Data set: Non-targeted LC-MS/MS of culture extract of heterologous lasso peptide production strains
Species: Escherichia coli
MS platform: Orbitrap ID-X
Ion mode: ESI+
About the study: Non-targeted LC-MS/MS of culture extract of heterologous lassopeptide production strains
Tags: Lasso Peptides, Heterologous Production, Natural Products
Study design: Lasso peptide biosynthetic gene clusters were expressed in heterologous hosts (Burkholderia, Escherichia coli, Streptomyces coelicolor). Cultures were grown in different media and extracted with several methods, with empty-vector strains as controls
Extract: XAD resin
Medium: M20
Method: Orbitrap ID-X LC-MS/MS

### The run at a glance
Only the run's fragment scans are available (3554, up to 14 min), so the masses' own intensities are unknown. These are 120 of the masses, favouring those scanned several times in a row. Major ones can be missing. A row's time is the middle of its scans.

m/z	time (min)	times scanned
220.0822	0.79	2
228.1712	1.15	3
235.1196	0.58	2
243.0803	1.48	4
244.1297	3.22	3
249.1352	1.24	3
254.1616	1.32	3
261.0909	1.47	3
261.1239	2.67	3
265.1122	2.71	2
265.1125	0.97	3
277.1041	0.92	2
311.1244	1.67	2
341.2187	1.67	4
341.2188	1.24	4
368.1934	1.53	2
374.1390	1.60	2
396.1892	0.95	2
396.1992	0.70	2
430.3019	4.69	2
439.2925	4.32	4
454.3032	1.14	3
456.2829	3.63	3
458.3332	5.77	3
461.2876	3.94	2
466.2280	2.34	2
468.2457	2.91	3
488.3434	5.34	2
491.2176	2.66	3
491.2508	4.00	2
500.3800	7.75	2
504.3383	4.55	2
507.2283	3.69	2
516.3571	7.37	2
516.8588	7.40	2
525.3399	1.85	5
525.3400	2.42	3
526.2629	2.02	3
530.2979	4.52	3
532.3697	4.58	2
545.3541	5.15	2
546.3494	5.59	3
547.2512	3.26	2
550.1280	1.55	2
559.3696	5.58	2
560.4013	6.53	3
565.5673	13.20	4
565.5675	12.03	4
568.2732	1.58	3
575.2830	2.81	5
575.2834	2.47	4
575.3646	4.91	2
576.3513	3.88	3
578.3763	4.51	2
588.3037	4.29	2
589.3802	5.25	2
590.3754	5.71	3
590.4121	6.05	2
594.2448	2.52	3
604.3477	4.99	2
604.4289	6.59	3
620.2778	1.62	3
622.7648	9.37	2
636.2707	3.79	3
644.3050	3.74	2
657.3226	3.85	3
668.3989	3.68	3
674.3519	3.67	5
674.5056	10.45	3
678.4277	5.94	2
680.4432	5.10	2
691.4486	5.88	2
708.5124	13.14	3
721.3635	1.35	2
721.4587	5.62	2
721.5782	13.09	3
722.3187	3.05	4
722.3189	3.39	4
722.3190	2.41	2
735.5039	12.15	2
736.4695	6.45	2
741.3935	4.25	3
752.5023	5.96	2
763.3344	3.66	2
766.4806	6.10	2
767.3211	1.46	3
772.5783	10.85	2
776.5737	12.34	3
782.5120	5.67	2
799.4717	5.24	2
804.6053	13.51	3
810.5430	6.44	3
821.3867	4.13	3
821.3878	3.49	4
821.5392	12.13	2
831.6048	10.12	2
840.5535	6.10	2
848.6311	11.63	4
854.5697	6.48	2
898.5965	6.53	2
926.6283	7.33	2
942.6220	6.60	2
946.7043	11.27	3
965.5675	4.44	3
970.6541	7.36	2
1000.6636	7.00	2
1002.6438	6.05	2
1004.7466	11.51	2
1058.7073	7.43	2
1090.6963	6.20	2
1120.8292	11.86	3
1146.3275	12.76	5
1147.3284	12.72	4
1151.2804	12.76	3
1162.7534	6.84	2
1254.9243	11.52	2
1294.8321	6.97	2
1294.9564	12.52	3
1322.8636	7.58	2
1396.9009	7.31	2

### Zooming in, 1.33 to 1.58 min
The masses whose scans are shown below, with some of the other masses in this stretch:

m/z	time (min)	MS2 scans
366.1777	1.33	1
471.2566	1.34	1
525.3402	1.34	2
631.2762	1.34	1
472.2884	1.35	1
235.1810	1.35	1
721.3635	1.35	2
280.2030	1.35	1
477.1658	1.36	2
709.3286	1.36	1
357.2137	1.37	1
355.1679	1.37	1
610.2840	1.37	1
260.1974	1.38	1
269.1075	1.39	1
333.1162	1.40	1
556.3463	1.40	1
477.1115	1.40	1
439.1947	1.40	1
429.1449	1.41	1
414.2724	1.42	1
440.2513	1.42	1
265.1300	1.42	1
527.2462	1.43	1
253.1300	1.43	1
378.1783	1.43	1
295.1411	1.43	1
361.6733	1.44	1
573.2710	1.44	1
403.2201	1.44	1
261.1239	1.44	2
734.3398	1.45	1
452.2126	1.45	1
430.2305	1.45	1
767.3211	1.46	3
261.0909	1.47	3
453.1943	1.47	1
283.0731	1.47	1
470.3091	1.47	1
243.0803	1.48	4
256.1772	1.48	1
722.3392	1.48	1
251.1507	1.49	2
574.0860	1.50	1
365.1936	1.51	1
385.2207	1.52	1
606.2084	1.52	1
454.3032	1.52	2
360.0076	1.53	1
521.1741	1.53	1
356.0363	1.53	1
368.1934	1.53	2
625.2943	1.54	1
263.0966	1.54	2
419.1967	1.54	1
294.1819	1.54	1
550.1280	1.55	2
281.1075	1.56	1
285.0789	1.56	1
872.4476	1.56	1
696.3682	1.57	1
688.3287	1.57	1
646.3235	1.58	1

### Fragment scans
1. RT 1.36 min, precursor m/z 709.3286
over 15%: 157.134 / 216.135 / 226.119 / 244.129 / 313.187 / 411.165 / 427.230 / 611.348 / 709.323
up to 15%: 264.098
Tentative composition C27H50N8O12P+.
Fragment ions: 157.134 C8H17N2O+ | 216.135 C9H18N3O3+ | 226.119 C10H16N3O3+ | 244.129 C10H18N3O4+ | 264.098 C12H14N3O4+ | 709.323 C27H50N8O12P+ precursor

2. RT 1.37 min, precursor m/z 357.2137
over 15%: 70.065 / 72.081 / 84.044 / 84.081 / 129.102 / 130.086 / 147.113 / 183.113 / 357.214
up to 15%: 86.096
Level 3: related to the [M+H]+ ion of PyroGlu-Pro-Lys, NCCCCC(NC(=O)C1CCCN1C(=O)C1CCC(=O)N1)C(=O)O, with +H2 (+2.0157 Da). 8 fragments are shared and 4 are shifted. Formula C16H28N4O5, [M+H]+. Treat the relationship as a lead only.
Fragment ions: 70.065 C4H8N+ | 72.081 C4H10N+ | 84.044 C4H6NO+ | 84.081 C5H10N+ | 86.096 C5H12N+ | 129.102 C6H13N2O+ | 130.086 C6H12NO2+ | 147.113 C6H15N2O2+ | 183.113 C9H15N2O2+ | 357.214 C16H29N4O5+ precursor

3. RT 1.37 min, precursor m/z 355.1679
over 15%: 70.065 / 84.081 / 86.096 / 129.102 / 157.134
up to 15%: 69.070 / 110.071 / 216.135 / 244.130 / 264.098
By mass alone: 157.134 C8H17N2O+, 129.102 C6H13N2O+, 86.096 C5H12N+, 84.081 C5H10N+, 70.065 C4H8N+, 69.070 C5H9+. Commonly read as 86.096 (leucine or isoleucine immonium), 84.081 (lysine or pipecolate immonium), 70.065 (proline immonium), though other structures fit. No confident formula. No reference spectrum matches.

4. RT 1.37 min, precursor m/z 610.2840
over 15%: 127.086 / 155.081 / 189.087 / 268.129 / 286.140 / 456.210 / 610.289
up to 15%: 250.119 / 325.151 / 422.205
Tentatively NCC(=O)N1CCCC1C(=O)N1CC(O)CC1C(=O)NCC(=O)N1CCCC1C(=O)N1CC(O)CC1C(=O)NCC(=O)O or a related isomer (C26H39N7O10, [M+H]+).
Fragment ions: 127.086 C6H11N2O+ | 155.081 C7H11N2O2+ | 189.087 C7H13N2O4+ | 250.119 C12H16N3O3+ | 268.129 C12H18N3O4+ | 325.151 C14H21N4O5+ | 456.210 C19H30N5O8+ | 610.289 C26H40N7O10+ precursor

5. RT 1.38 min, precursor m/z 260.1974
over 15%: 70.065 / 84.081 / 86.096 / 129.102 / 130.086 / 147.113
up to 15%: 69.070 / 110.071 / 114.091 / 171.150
Ion formula C12H26N3O3+; adduct and structure open. Class: Carboxylic acids and derivatives.
Fragment ions: 69.070 C5H9+ | 70.065 C4H8N+ | 84.081 C5H10N+ | 86.096 C5H12N+ | 110.071 C5H8N3+ | 114.091 C6H12NO+ | 129.102 C6H13N2O+ | 130.086 C6H12NO2+ | 147.113 C6H15N2O2+ | 171.150 C9H19N2O+ (loss of C3H7NO2)

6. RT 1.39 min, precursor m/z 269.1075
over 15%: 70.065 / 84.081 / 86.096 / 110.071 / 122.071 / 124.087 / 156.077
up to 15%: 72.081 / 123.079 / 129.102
Tentative composition C11H17N4O2S+. This spectrum alone may not be enough to confirm it.
Structure candidates for C11H16N4O2S [M+H]+, most likely first: CSCCC1NC(=O)C(Cc2cnc[nH]2)NC1=O (in silico) 0.12 | something else 0.88
Fragment ions: 70.065 C4H8N+ | 72.081 C4H10N+ | 84.081 C5H10N+ | 86.096 C5H12N+ | 110.071 C5H8N3+ | 122.071 C6H8N3+ | 123.079 C6H9N3+• | 124.087 C6H10N3+ | 129.102 C6H13N2O+ | 156.077 C6H10N3O2+

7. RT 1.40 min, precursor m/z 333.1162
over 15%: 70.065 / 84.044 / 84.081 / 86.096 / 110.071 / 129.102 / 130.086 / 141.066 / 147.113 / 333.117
By mass alone: 147.113 C6H15N2O2+, 141.066 C6H9N2O2+, 130.086 C6H12NO2+, 129.102 C6H13N2O+, 110.071 C5H8N3+, 86.096 C5H12N+, 84.081 C5H10N+, 84.044 C4H6NO+, 70.065 C4H8N+. Commonly read as 110.071 (histidine immonium), 86.096 (leucine or isoleucine immonium), 84.081 (lysine or pipecolate immonium), though other structures fit. Candidate ion formulas, none certain: C10H17N6O7+, score 0.46. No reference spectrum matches.

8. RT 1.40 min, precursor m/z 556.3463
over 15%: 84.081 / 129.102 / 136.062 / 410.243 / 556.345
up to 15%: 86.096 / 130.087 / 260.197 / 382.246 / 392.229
By mass alone: 136.062 C5H6N5+, 130.087 C6H12NO2+, 129.102 C6H13N2O+, 86.096 C5H12N+, 84.081 C5H10N+. Commonly read as 136.062 (protonated adenine), 84.081 (lysine or pipecolate immonium), though other structures fit. No confident formula. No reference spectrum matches.

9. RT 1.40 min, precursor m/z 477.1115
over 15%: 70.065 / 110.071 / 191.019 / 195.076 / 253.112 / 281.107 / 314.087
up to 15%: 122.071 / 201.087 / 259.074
By mass alone: 122.071 C6H8N3+, 110.071 C5H8N3+, 70.065 C4H8N+. Commonly read as 110.071 (histidine immonium), 70.065 (proline immonium), though other structures fit. Candidate ion formulas, none certain: C17H25N4O8S2+, score 0.11. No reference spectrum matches.

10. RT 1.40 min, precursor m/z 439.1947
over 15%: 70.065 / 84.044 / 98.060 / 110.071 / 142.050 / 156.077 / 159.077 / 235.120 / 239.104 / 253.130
Ion C18H27N6O7+, likely [M+H]+ of C18H26N6O7; structure open. Class: Polypeptides.
Fragment ions: 70.065 C4H8N+ | 84.044 C4H6NO+ | 98.060 C5H8NO+ | 110.071 C5H8N3+ | 142.050 C6H8NO3+ | 156.077 C6H10N3O2+ | 159.077 C6H11N2O3+ | 235.120 C11H15N4O2+ | 253.130 C11H17N4O3+

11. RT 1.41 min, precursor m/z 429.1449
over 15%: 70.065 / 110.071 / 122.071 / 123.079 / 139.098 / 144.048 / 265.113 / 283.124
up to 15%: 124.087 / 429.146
By mass alone: 139.098 C6H11N4+, 124.087 C6H10N3+, 122.071 C6H8N3+, 110.071 C5H8N3+, 70.065 C4H8N+. Commonly read as 110.071 (histidine immonium), 70.065 (proline immonium), though other structures fit. Candidate ion formulas, none certain: C17H25N4O7S+, score 0.20. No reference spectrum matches.

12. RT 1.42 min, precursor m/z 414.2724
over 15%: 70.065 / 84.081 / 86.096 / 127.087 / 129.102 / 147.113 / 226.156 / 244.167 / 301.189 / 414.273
Ion C19H36N5O5+, likely [M+H]+ of C19H35N5O5; structure open. Class: Polypeptides.
Structure candidates for C19H35N5O5 [M+H]+, most likely first: CC(C)CC(N)C(=O)NCC(=O)N1CCCC1C(=O)NC(CCCCN)C(=O)O (in silico) 0.13 | CCC(C)C(N)C(=O)NCC(=O)N1CCCC1C(=O)NC(CCCCN)C(=O)O (in silico) 0.06 | something else 0.81
Fragment ions: 70.065 C4H8N+ | 84.081 C5H10N+ | 86.096 C5H12N+ | 127.087 C6H11N2O+ | 129.102 C6H13N2O+ | 147.113 C6H15N2O2+ | 226.156 C11H20N3O2+ | 414.273 C19H36N5O5+ precursor

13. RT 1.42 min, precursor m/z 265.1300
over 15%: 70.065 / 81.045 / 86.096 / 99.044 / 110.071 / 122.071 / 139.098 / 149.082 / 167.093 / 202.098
Tentative composition C12H17N4O3+.
Fragment ions: 70.065 C4H8N+ | 81.045 C4H5N2+ | 86.096 C5H12N+ | 99.044 C5H7O2+ | 110.071 C5H8N3+ | 122.071 C6H8N3+ | 139.098 C6H11N4+ | 149.082 C7H9N4+ | 167.093 C7H11N4O+ (loss of C5H6O2) | 202.098 C11H12N3O+ (loss of CH5NO2)

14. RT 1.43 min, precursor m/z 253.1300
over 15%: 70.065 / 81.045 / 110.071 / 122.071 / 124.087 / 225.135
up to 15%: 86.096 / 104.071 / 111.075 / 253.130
Tentative composition C11H17N4O3+.
Fragment ions: 70.065 C4H8N+ | 81.045 C4H5N2+ | 86.096 C5H12N+ | 104.071 C4H10NO2+ | 110.071 C5H8N3+ | 122.071 C6H8N3+ | 124.087 C6H10N3+ | 225.135 C10H17N4O2+ (loss of CO) | 253.130 C11H17N4O3+ precursor

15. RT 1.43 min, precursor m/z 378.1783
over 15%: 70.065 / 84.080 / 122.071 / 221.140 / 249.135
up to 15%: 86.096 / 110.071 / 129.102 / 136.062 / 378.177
Mass differences fit C5H7NO3 to 249.135. By mass alone: 136.062 C5H6N5+, 129.102 C6H13N2O+, 122.071 C6H8N3+, 110.071 C5H8N3+, 86.096 C5H12N+, 84.080 C5H10N+, 70.065 C4H8N+. Commonly read as 84.080 (lysine or pipecolate immonium), 70.065 (proline immonium), though other structures fit. Candidate ion formulas, none certain: C17H24N5O5+, score 0.33. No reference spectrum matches.

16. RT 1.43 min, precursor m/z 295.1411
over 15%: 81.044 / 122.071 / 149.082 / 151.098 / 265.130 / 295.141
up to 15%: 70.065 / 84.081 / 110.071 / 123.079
Mass differences fit CH2O to 265.130, C6H10O4 to 149.082. By mass alone: 151.098 C7H11N4+, 149.082 C7H9N4+, 122.071 C6H8N3+, 110.071 C5H8N3+, 84.081 C5H10N+, 81.044 C4H5N2+, 70.065 C4H8N+. Candidate ion formulas, none certain: C13H19N4O4+, score 0.28. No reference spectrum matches.

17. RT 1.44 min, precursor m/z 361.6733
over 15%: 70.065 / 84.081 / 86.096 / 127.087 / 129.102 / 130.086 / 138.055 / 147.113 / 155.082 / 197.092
By mass alone: 155.082 C7H11N2O2+, 147.113 C6H15N2O2+, 138.055 C7H8NO2+, 130.086 C6H12NO2+, 129.102 C6H13N2O+, 127.087 C6H11N2O+, 86.096 C5H12N+, 84.081 C5H10N+, 70.065 C4H8N+. Commonly read as 86.096 (leucine or isoleucine immonium), 84.081 (lysine or pipecolate immonium), 70.065 (proline immonium), though other structures fit. No confident formula. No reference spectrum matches.

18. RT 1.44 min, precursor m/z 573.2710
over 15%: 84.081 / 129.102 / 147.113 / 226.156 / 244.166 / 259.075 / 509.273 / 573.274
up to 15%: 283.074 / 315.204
By mass alone: 147.113 C6H15N2O2+, 129.102 C6H13N2O+, 84.081 C5H10N+. Commonly read as 84.081 (lysine or pipecolate immonium), though other structures fit. No confident formula. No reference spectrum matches.

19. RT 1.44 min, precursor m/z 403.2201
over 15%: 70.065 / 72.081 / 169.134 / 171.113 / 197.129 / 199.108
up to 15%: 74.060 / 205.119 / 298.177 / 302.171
Ion C17H31N4O7+, likely [M+H]+ of C17H30N4O7; structure open. Class: Polypeptides.
Structure candidates for C17H30N4O7 [M+H]+, most likely first: CC(C)C(NC(=O)C1CCCN1C(=O)C(N)C(C)O)C(=O)NC(CO)C(=O)O (in silico) 0.19 | something else 0.81
Fragment ions: 70.065 C4H8N+ | 72.081 C4H10N+ | 74.060 C3H8NO+ | 169.134 C9H17N2O+ | 171.113 C8H15N2O2+ | 197.129 C10H17N2O2+ | 199.108 C9H15N2O3+ | 205.119 C8H17N2O4+ | 298.177 C14H24N3O4+ | 302.171 C13H24N3O5+

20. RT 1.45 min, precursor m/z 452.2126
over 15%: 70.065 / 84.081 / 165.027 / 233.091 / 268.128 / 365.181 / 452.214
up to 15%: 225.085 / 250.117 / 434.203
Ion C18H31N5NaO7+, likely [M+Na]+ of C18H31N5O7; structure open.
Fragment ions: 70.065 C4H8N+ | 84.081 C5H10N+ | 165.027 C5H6N2NaO3+ | 225.085 C8H14N2NaO4+ | 250.117 C10H17N3NaO3+ | 434.203 C18H29N5NaO6+ (loss of H2O) | 452.214 C18H31N5NaO7+ precursor

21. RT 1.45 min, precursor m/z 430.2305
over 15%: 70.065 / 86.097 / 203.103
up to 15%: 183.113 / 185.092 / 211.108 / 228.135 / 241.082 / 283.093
Comes out with scan 20, and the two masses fit one molecule, C18H31N5O7, as [M+Na]+ there and [M+H]+ here. The ion is then C18H32N5O7+.
Structure candidates for C18H31N5O7 [M+H]+, most likely first: CCC(C)C(N)C(=O)NC(CC(N)=O)C(=O)N1CCCC1C(=O)NC(CO)C(=O)O (in silico) 0.14 | something else 0.86
Fragment ions: 70.065 C4H8N+ | 86.097 C5H12N+ | 183.113 C9H15N2O2+ | 203.103 C8H15N2O4+ | 211.108 C10H15N2O3+ | 228.135 C10H18N3O3+ | 283.093 C12H15N2O6+

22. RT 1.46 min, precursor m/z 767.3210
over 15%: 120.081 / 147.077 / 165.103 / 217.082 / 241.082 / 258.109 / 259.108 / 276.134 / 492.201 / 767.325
Ion C32H47N8O14+, likely [M+H]+ of C32H46N8O14; structure open. Class: Polypeptides.
Structure candidates for C32H46N8O14 [M+H]+, most likely first: NC(=O)CCC(NC(=O)C(CCC(=O)O)NC(=O)C(CCC(=O)O)NC(=O)C(CO)NC(=O)C(CCC(N)=O)NC(=O)C(N)Cc1ccccc1)C(=O)O 0.48 | something else 0.52
Fragment ions: 120.081 C8H10N+ | 147.077 C5H11N2O3+ | 165.103 C9H13N2O+ | 259.108 C14H15N2O3+ | 276.134 C14H18N3O3+ | 767.325 C32H47N8O14+ precursor

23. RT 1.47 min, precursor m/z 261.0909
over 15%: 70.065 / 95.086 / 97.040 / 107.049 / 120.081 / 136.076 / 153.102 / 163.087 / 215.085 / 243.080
Ion formula C10H17N2O4S+; adduct and structure open. Class: Biotin and derivatives.
Fragment ions: 70.065 C4H8N+ | 95.086 C7H11+ | 97.040 C4H5N2O+ | 107.049 C7H7O+ | 120.081 C8H10N+ | 136.076 C8H10NO+ | 153.102 C8H13N2O+ | 163.087 C9H11N2O+ | 215.085 C9H15N2O2S+ (loss of CH2O2) | 243.080 C10H15N2O3S+ (loss of H2O)

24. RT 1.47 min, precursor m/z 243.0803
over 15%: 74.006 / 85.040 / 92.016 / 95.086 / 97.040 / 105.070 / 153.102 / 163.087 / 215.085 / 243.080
Mass differences fit CO to 215.085. Candidate ion formulas, none certain: C10H15N2O3S+, score 0.82. If right, neutral C10H14N2O3S, [M+H]+. Assuming C10H15N2O3S+: fragment formulas: 215.085 C9H15N2O2S+, 163.087 C9H11N2O+, 153.102 C8H13N2O+, 105.070 C8H9+, 97.040 C4H5N2O+, 95.086 C7H11+, 92.016 C2H6NOS+, 85.040 C3H5N2O+, 74.006 C2H4NS+. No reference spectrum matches.

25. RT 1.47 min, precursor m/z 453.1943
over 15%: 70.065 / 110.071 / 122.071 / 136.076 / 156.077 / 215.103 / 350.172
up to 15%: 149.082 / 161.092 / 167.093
By mass alone: 167.093 C7H11N4O+, 161.092 C6H13N2O3+, 156.077 C6H10N3O2+, 149.082 C7H9N4+, 136.076 C8H10NO+, 122.071 C6H8N3+, 110.071 C5H8N3+, 70.065 C4H8N+. Commonly read as 136.076 (tyrosine immonium), 110.071 (histidine immonium), 70.065 (proline immonium), though other structures fit. Candidate ion formulas, none certain: C15H29N6O10+, score 0.08. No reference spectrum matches.

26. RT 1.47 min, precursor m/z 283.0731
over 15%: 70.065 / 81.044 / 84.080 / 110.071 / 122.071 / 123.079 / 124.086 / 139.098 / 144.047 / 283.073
Ion C10H16N2NaO4S+, likely [M+Na]+ of C10H16N2O4S; structure open. Another ion of the same compound would help confirm this.
Fragment ions: 70.065 C4H8N+ | 81.044 C4H5N2+ | 84.080 C5H10N+ | 123.079 C6H12NaO+ | 144.047 C6H10NOS+ | 283.073 C10H16N2NaO4S+ precursor

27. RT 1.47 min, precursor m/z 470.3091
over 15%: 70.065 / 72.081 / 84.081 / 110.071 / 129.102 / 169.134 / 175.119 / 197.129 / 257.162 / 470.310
Ion C21H40N7O5+, likely [M+H]+ of C21H39N7O5; structure open. Class: Polypeptides.
Structure candidates for C21H39N7O5 [M+H]+, most likely first: CC(C)C(NC(=O)C1CCCN1)C(=O)NC(C(=O)NC(CCCNC(=N)N)C(=O)O)C(C)C (in silico) 0.10 | something else 0.90
Fragment ions: 70.065 C4H8N+ | 72.081 C4H10N+ | 84.081 C5H10N+ | 110.071 C5H8N3+ | 129.102 C6H13N2O+ | 169.134 C9H17N2O+ | 175.119 C6H15N4O2+ | 197.129 C10H17N2O2+ | 257.162 C11H21N4O3+ | 470.310 C21H40N7O5+ precursor

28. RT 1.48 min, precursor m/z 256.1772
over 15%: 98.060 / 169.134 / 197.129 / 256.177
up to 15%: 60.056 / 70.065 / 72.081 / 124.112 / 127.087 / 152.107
Ion C11H22N5O2+, likely [M+H]+ of C11H21N5O2; structure open. Class: Carboxylic acids and derivatives.
Structure candidates for C11H21N5O2 [M+H]+, most likely first: CC(C)C1NC(=O)C(CCCNC(=N)N)NC1=O (in silico) 0.20 | something else 0.80
Fragment ions: 70.065 C4H8N+ | 72.081 C4H10N+ | 98.060 C5H8NO+ | 124.112 C8H14N+ | 127.087 C6H11N2O+ | 152.107 C9H14NO+ | 169.134 C9H17N2O+ (loss of C2H5N3O) | 197.129 C10H17N2O2+ (loss of CH5N3) | 256.177 C11H22N5O2+ precursor

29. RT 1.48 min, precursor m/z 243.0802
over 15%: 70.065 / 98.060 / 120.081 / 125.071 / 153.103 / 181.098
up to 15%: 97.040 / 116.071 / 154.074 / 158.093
Tentative composition C10H15N2O3S+.
Fragment ions: 70.065 C4H8N+ | 97.040 C4H5N2O+ | 98.060 C5H8NO+ | 116.071 C5H10NO2+ | 120.081 C8H10N+ | 125.071 C6H9N2O+ | 153.103 C8H13N2O+ (loss of C2H2O2S) | 154.074 C7H10N2O2+• | 181.098 C9H13N2O2+ (loss of CH2OS)

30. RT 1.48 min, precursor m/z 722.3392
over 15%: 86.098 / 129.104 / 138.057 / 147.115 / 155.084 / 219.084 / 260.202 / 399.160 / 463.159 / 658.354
No confident formula. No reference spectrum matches.

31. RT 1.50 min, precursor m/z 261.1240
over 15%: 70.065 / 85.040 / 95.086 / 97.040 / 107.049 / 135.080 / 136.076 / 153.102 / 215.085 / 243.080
Ion formula C14H17N2O3+; adduct and structure open. Class: Carboxylic acids and derivatives. A better scan would help confirm this.
Fragment ions: 70.065 C4H8N+ | 85.040 C3H5N2O+ | 95.086 C7H11+ | 97.040 C4H5N2O+ | 107.049 C7H7O+ | 135.080 C9H11O+ | 136.076 C8H10NO+ | 153.102 C8H13N2O+

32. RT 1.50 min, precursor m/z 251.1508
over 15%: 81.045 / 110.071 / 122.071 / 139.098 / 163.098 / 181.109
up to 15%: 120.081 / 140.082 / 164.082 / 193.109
Tentative composition C12H19N4O2+.
Fragment ions: 81.045 C4H5N2+ | 110.071 C5H8N3+ | 122.071 C6H8N3+ | 139.098 C6H11N4+ | 140.082 C6H10N3O+ | 163.098 C8H11N4+ (loss of C4H8O2) | 181.109 C8H13N4O+ (loss of C4H6O)

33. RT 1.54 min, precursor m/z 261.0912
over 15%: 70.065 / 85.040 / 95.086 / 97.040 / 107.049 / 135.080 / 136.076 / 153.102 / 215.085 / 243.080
Elutes with scan 26, and the two masses fit one molecule, C10H16N2O4S, as [M+Na]+ there and [M+H]+ here. Tentatively Biotin sulfoxide, O=C(O)CCCCC1C2NC(=O)NC2C[S+]1[O-] or a related isomer (C10H16N2O4S, [M+H]+). Class: Biotin and derivatives.
Structure candidates for C10H16N2O4S [M+H]+, most likely first: Biotin sulfoxide, O=C(O)CCCCC1C2NC(=O)NC2C[S+]1[O-] 0.42 | O=C(O)CCCCC1SC(O)C2NC(=O)NC12 0.04 | O=C(O)CCCCC1SCC2NC(=O)NC21O 0.04 | something else 0.50
Fragment ions: 70.065 C4H8N+ | 85.040 C3H5N2O+ | 95.086 C7H11+ | 97.040 C4H5N2O+ | 107.049 C7H7O+ | 135.080 C9H11O+ | 136.076 C8H10NO+ | 153.102 C8H13N2O+ | 215.085 C9H15N2O2S+ (loss of CH2O2) | 243.080 C10H15N2O3S+ (loss of H2O)

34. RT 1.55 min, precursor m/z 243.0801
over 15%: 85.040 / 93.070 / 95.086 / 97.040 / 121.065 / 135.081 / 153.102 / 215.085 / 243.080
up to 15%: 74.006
Comes out with scan 33, and the two masses fit one molecule, C10H16N2O4S, as [M+H]+ there and [M+H-H2O]+ here. From this scan alone: Mass differences fit CO to 215.085. Candidate ion formulas, none certain: C10H15N2O3S+, score 0.80. If right, neutral C10H14N2O3S, [M+H]+. Assuming C10H15N2O3S+: assigned ions: 215.085 C9H15N2O2S+, 153.102 C8H13N2O+, 135.081 C9H11O+, 121.065 C8H9O+, 97.040 C4H5N2O+, 95.086 C7H11+, 93.070 C7H9+, 85.040 C3H5N2O+, 74.006 C2H4NS+. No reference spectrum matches.

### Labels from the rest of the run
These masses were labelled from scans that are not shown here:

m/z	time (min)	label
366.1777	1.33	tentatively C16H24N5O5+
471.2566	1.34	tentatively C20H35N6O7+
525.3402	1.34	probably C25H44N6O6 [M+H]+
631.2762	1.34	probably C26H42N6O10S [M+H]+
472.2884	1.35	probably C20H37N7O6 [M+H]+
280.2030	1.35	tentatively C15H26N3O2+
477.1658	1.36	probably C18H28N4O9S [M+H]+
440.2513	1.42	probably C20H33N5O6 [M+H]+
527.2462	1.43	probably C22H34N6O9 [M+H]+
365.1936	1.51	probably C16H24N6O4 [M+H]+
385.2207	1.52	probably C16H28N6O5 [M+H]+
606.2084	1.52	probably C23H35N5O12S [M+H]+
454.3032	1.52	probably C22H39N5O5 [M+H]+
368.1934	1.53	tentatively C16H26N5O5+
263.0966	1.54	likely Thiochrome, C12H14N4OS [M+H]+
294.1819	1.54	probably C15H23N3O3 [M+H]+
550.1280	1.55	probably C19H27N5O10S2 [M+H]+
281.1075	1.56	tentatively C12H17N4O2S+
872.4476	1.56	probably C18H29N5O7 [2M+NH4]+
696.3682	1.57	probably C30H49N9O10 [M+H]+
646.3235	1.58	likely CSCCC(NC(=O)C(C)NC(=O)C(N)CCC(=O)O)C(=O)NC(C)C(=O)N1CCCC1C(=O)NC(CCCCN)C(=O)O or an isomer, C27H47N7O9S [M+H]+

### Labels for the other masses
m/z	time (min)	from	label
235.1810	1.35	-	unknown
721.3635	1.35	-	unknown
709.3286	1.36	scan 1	tentatively C27H50N8O12P+
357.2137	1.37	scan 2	probably C16H28N4O5 [M+H]+
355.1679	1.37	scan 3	unknown
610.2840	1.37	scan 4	tentatively NCC(=O)N1CCCC1C(=O)N1CC(O)CC1C(=O)NCC(=O)N1CCCC1C(=O)N1CC(O)CC1C(=O)NCC(=O)O or an isomer, C26H39N7O10 [M+H]+
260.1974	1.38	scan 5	C12H26N3O3+
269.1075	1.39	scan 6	tentatively C11H17N4O2S+
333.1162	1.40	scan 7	unknown
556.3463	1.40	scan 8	unknown
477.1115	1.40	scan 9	unknown
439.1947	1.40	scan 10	probably C18H26N6O7 [M+H]+
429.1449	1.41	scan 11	unknown
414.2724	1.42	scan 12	probably C19H35N5O5 [M+H]+
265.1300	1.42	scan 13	tentatively C12H17N4O3+
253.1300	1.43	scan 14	tentatively C11H17N4O3+
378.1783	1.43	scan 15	unknown
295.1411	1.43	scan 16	unknown
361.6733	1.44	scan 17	unknown
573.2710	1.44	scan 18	unknown
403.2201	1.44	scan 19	probably C17H30N4O7 [M+H]+
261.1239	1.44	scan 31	probably C14H17N2O3+
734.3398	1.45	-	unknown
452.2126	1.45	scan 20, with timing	probably [M+Na]+ of the molecule that gives 430.2305 (C18H31N5O7)
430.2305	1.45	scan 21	probably C18H31N5O7 [M+H]+
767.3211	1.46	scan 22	probably C32H46N8O14 [M+H]+
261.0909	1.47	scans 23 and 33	tentatively Biotin sulfoxide or an isomer, C10H16N2O4S [M+H]+
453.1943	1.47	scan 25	unknown
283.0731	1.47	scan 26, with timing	probably [M+Na]+ of the molecule that gives 261.0909 (tentatively Biotin sulfoxide or an isomer)
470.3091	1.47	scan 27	probably C21H39N7O5 [M+H]+
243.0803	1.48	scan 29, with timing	probably [M+H-H2O]+ of the molecule that gives 261.0909 (tentatively Biotin sulfoxide or an isomer)
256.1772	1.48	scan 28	probably C11H21N5O2 [M+H]+
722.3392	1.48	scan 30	unknown
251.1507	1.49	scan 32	tentatively C12H19N4O2+
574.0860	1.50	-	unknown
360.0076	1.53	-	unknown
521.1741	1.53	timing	probably [2M+H]+ of the molecule that gives 261.0909 (tentatively Biotin sulfoxide or an isomer)
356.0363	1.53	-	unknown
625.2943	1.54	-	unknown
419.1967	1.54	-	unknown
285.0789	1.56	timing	probably [M+Na]+ of the molecule that gives 263.0966 (likely Thiochrome)
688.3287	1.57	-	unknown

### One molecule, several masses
- At 1.45 min, 2 masses probably come from one molecule, C18H31N5O7: 430.2305 [M+H]+ and 452.2126 [M+Na]+.
- At 1.47 min, 4 masses probably come from one molecule, tentatively Biotin sulfoxide or an isomer (C10H16N2O4S): 261.0909 [M+H]+, 283.0731 [M+Na]+, 243.0803 [M+H-H2O]+ and 521.1741 [2M+H]+.
- At 1.54 min, 2 masses probably come from one molecule, likely Thiochrome (C12H14N4OS): 263.0966 [M+H]+ and 285.0789 [M+Na]+.